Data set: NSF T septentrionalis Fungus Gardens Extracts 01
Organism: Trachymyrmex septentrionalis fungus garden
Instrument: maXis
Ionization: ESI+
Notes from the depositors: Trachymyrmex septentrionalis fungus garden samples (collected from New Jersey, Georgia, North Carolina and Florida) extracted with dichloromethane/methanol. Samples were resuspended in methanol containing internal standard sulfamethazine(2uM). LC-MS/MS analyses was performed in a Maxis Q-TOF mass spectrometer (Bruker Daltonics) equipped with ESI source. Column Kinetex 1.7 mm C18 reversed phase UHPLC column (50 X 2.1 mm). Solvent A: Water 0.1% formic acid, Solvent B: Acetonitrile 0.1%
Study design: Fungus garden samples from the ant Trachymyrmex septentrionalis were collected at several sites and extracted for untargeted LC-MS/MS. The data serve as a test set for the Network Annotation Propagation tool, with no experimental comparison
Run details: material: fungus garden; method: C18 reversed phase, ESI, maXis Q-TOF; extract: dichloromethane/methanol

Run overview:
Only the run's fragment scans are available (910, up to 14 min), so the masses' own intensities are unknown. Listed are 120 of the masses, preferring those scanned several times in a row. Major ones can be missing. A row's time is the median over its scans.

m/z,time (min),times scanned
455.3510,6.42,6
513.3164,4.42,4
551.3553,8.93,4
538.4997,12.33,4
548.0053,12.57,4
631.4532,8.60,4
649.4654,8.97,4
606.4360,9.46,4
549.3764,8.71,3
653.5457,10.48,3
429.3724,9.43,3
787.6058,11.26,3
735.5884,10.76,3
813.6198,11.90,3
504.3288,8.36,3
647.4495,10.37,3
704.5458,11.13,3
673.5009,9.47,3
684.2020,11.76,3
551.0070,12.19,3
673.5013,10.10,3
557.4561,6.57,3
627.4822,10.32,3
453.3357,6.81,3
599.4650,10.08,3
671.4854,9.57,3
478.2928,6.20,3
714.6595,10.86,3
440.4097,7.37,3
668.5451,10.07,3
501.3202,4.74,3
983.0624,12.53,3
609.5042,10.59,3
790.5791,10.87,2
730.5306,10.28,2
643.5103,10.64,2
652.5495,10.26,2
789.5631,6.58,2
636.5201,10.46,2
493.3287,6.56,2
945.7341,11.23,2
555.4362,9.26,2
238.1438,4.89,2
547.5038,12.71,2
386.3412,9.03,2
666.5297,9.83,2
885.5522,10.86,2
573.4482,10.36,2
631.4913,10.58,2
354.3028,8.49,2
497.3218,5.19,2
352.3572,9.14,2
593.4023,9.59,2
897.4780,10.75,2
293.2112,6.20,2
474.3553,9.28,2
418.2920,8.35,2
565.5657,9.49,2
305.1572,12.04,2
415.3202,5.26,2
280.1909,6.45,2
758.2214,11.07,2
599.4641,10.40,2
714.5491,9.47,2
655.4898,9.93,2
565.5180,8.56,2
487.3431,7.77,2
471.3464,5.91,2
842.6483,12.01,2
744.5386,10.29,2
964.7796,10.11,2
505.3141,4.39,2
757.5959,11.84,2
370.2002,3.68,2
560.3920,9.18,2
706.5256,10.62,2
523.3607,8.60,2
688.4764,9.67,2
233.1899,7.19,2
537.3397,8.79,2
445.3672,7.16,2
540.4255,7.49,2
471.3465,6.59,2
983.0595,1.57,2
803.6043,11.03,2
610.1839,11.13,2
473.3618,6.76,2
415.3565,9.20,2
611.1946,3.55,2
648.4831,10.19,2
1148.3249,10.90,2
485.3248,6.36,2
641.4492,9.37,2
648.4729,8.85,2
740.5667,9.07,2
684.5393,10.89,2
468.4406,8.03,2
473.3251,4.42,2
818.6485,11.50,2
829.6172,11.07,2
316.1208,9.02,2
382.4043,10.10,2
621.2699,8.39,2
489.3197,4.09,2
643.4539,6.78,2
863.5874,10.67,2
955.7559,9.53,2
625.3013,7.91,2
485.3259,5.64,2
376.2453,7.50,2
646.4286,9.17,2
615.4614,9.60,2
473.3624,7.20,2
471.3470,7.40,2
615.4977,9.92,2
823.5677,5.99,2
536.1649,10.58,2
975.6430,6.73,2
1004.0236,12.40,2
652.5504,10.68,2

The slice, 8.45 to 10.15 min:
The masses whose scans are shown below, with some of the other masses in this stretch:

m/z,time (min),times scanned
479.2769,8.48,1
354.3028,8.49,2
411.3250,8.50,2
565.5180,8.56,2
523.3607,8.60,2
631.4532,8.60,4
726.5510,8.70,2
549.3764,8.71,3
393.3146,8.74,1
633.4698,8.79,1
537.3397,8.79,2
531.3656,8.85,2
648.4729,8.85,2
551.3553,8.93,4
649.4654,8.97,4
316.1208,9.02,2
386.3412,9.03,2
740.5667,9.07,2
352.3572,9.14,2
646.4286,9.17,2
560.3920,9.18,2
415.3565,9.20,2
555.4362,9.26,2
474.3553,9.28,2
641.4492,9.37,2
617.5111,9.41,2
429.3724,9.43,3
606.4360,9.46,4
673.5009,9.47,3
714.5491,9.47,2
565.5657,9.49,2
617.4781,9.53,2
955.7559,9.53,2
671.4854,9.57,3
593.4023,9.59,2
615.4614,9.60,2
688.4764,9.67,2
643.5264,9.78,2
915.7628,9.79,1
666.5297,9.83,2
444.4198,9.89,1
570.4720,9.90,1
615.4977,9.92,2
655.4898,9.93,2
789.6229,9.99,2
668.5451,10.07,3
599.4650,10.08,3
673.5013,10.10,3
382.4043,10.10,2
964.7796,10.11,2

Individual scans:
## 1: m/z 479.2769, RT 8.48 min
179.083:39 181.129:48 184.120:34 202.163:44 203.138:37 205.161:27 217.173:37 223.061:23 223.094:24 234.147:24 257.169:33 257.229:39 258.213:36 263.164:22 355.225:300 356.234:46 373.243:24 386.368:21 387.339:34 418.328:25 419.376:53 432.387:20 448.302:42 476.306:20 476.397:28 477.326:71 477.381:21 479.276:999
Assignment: Best ion formula, uncertain: C28H40NaO5+.

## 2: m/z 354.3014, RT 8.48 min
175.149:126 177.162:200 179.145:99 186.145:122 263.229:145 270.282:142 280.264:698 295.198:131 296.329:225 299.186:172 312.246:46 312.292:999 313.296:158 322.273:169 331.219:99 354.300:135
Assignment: Best ion formula, uncertain: C21H40NO3+. This scan alone may not settle the call.

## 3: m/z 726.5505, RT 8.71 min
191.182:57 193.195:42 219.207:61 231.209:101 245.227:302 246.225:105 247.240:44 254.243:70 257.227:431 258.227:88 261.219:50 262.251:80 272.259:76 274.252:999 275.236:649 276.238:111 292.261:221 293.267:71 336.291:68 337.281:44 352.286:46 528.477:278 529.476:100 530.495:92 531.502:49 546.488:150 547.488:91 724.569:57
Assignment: Lipid HexCer 35:3;O3 (C41H75NO9, [M+H]+); chains and positions are not fixed. (p = 0.90).
Peak assignments: 547.488 C39H63O+ | 546.488 C35H64NO3+ | 530.495 C35H64NO2+ | 529.476 C39H61+ | 528.477 C35H62NO2+ | 352.286 C21H38NO3+ | 275.236 C19H31O+ | 274.252 C19H32N+ | 272.259 C16H34NO2+ | 257.227 C19H29+ | 245.227 C18H29+ | 193.195 C14H25+

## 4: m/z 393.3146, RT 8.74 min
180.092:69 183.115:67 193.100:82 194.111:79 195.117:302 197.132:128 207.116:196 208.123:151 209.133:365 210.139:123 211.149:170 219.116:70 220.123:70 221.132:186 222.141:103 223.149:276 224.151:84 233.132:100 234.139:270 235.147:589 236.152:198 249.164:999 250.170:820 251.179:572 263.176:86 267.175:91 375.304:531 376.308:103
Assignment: Best ion formula, uncertain: C28H41O+. (p = 0.86).
Peak assignments: 375.304 C28H39+ loss of H2O | 251.179 C19H23+ | 250.170 C19H22+• | 249.164 C19H21+ | 235.147 C18H19+ | 234.139 C18H18+• | 223.149 C17H19+ | 222.141 C17H18+• | 221.132 C17H17+ | 211.149 C16H19+ | 210.139 C16H18+• | 209.133 C16H17+ | 207.116 C16H15+ | 197.132 C15H17+ | 195.117 C15H15+

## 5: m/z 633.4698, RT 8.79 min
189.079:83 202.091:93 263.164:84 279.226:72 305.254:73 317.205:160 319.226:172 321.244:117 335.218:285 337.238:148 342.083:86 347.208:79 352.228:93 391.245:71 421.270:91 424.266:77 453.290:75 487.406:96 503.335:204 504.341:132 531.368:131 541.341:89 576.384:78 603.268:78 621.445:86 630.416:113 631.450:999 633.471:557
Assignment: Best ion formula, uncertain: C36H66NaO7+. This spectrum alone may not be enough to confirm it.

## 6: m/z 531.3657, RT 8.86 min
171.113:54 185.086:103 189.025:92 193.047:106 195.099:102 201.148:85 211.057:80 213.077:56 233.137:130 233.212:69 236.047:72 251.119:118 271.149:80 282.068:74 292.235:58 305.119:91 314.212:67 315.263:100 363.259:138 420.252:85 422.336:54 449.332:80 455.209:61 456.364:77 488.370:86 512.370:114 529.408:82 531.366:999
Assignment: Best ion formula, uncertain: C30H52NaO6+. This scan alone may not settle the call.

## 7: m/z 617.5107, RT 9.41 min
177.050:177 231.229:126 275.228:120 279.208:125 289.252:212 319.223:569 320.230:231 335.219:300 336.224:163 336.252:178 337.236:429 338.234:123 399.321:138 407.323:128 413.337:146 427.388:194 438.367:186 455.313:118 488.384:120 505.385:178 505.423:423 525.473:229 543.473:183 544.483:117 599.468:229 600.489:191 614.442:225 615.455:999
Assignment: Best ion formula, uncertain: C39H69O5+. This scan alone may not settle the call.

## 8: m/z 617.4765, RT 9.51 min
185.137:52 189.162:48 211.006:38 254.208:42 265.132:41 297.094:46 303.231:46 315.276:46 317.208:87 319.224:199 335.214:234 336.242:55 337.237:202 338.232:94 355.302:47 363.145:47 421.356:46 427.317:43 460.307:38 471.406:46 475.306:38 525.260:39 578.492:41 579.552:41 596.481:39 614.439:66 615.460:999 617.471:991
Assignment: Best ion formula, uncertain: C36H66NaO6+. This scan alone may not settle the call.

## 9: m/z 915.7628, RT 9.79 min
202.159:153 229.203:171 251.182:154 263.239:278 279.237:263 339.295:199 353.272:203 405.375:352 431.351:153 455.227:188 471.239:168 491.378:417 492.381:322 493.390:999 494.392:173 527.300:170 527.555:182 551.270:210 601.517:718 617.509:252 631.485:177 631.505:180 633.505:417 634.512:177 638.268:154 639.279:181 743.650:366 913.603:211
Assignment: Best ion formula, uncertain: C57H103O8+.

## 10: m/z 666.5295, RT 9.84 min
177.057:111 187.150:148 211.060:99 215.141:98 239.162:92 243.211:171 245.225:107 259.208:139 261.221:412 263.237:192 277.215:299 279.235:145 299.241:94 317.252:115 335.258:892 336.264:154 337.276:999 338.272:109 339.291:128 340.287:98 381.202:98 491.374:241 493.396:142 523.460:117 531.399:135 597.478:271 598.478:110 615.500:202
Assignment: The ion is C39H72NO7+. (p = 1.00).
Peak assignments: 491.374 C30H51O5+ | 339.291 C24H37N+• | 337.276 C24H35N+• | 335.258 C21H35O3+ | 277.215 C18H29O2+ | 263.237 C18H31O+ | 261.221 C18H29O+ | 245.225 C18H29+ | 243.211 C18H27+ | 211.060 C10H11O5+ | 177.057 C13H7N+•

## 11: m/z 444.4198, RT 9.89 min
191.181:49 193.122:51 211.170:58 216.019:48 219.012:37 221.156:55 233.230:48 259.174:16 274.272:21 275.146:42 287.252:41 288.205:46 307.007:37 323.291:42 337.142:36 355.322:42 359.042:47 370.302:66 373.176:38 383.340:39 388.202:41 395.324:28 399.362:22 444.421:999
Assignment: Best ion formula, uncertain: C30H54NO+. This scan alone may not settle the call.

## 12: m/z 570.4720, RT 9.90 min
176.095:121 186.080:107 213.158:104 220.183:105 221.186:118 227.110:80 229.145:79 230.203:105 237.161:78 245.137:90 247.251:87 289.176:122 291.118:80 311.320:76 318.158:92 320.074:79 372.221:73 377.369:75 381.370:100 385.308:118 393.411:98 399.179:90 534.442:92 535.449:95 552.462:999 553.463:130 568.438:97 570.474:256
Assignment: The ion is C33H64NO6+. (p = 0.91).
Peak assignments: 570.474 precursor | 552.462 C33H62NO5+ loss of H2O | 245.137 C12H21O5+ | 230.203 C17H26+• | 220.183 C15H24O+•

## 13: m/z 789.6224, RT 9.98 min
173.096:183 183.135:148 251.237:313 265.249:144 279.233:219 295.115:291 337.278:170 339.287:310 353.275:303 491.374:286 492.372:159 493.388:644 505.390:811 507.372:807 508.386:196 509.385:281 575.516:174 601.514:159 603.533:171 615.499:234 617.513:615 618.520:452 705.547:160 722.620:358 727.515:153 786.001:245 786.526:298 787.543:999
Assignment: Best ion formula, uncertain: C48H85O8+.

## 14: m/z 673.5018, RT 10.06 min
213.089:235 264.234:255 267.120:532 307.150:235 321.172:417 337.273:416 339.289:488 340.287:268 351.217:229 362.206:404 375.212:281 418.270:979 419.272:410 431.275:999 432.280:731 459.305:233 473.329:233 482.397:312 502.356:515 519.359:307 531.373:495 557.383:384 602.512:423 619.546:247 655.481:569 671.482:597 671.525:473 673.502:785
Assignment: Best ion formula, uncertain: C39H70NaO7+. Another ion of the same compound would help confirm this.

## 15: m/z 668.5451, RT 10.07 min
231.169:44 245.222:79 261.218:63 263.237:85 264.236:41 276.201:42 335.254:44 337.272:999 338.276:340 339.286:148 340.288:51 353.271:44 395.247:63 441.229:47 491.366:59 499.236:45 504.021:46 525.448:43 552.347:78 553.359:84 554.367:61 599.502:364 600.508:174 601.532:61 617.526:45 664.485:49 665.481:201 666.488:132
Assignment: Best ion formula, uncertain: C39H74NO7+.

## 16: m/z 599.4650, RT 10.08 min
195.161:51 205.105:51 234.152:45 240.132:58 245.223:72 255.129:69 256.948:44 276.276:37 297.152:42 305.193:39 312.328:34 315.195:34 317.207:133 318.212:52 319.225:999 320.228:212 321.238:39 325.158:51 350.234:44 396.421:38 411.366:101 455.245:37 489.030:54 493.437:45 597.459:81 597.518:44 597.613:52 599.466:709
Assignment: Best ion formula, uncertain: C38H63O5+. This scan alone may not settle the call.

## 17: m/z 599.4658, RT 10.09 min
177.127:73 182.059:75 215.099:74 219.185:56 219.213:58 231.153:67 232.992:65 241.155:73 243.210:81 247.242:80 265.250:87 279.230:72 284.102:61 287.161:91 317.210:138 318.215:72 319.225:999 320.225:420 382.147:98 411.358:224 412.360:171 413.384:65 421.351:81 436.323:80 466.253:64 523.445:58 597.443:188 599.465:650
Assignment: Best ion formula, uncertain: C38H63O5+. This scan alone may not settle the call.

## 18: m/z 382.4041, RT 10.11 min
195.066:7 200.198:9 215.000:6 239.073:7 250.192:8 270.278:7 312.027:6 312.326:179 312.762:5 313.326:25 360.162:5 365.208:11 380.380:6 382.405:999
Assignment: Likely formula C25H51NO ([M+H]+, ion C25H52NO+). (p = 0.74).
Peak assignments: 382.405 precursor | 312.326 C20H42NO+ loss of C5H10
Candidates for C25H51NO [M+H]+, with the chance of each: amylamine-C20:0, CCCCCCCCCCCCCCCCCCCC(=O)NCCCCC: 0.17 | N-tridecyldodecanamide, CCCCCCCCCCCCCNC(=O)CCCCCCCCCCC: 0.04 | none of these: 0.79

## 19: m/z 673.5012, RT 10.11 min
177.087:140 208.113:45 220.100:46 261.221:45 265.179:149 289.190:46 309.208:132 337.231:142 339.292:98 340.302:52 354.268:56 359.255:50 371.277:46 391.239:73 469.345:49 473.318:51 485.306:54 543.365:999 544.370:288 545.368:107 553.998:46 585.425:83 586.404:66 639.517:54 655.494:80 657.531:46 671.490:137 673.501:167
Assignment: Best ion formula, uncertain: C39H70NaO7+.
Peak assignments: 673.501 precursor | 543.365 C31H52NaO6+ | 371.277 C19H40NaO5+ | 359.255 C21H36NaO3+ | 265.179 C16H25O3+ | 261.221 C18H29O+

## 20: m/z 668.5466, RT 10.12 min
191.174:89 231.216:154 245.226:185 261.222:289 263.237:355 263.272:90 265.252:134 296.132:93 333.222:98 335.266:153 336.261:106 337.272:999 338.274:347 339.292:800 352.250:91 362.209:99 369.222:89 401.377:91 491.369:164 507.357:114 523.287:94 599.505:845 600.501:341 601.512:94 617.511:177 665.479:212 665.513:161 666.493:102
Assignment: Best ion formula, uncertain: C39H74NO7+.

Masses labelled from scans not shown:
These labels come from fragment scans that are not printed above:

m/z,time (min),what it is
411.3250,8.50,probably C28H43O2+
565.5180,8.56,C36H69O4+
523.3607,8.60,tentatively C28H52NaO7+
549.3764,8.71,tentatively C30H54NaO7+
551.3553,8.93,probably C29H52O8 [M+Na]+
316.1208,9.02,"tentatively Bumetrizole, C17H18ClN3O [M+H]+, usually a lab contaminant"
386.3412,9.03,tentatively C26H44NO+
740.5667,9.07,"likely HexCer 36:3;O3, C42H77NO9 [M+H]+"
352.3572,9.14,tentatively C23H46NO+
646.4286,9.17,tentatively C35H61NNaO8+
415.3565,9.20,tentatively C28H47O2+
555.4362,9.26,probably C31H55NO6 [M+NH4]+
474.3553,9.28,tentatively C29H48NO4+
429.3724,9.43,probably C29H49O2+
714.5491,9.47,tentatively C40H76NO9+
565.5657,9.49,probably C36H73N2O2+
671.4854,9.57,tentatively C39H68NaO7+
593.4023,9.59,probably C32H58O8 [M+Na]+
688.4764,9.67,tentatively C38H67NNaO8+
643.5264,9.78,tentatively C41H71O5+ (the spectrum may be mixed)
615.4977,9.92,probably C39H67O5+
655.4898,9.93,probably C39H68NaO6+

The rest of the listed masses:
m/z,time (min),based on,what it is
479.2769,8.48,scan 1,tentatively C28H40NaO5+
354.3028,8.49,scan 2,tentatively C21H40NO3+
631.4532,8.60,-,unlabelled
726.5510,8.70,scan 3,"HexCer 35:3;O3, C41H75NO9 [M+H]+"
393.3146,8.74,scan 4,tentatively C28H41O+
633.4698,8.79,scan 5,tentatively C36H66NaO7+
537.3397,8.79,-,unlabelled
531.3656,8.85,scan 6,tentatively C30H52NaO6+
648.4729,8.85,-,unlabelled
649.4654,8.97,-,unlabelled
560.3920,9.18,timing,probably [M+Na]+ of the molecule that gives 555.4362 (C31H55NO6)
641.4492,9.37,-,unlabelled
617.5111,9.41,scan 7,tentatively C39H69O5+
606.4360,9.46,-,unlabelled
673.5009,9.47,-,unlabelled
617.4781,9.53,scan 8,tentatively C36H66NaO6+
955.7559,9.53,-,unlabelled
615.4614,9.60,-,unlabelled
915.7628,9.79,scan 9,tentatively C57H103O8+
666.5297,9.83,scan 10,C39H72NO7+
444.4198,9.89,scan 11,tentatively C30H54NO+
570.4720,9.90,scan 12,C33H64NO6+
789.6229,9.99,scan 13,tentatively C48H85O8+
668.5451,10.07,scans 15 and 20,tentatively C39H74NO7+
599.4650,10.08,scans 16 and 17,tentatively C38H63O5+
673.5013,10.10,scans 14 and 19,tentatively C39H70NaO7+
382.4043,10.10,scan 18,probably C25H51NO [M+H]+
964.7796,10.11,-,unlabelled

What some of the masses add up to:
- At 9.26 min, 2 masses probably come from one molecule, C31H55NO6: 555.4362 [M+NH4]+ and 560.3920 [M+Na]+.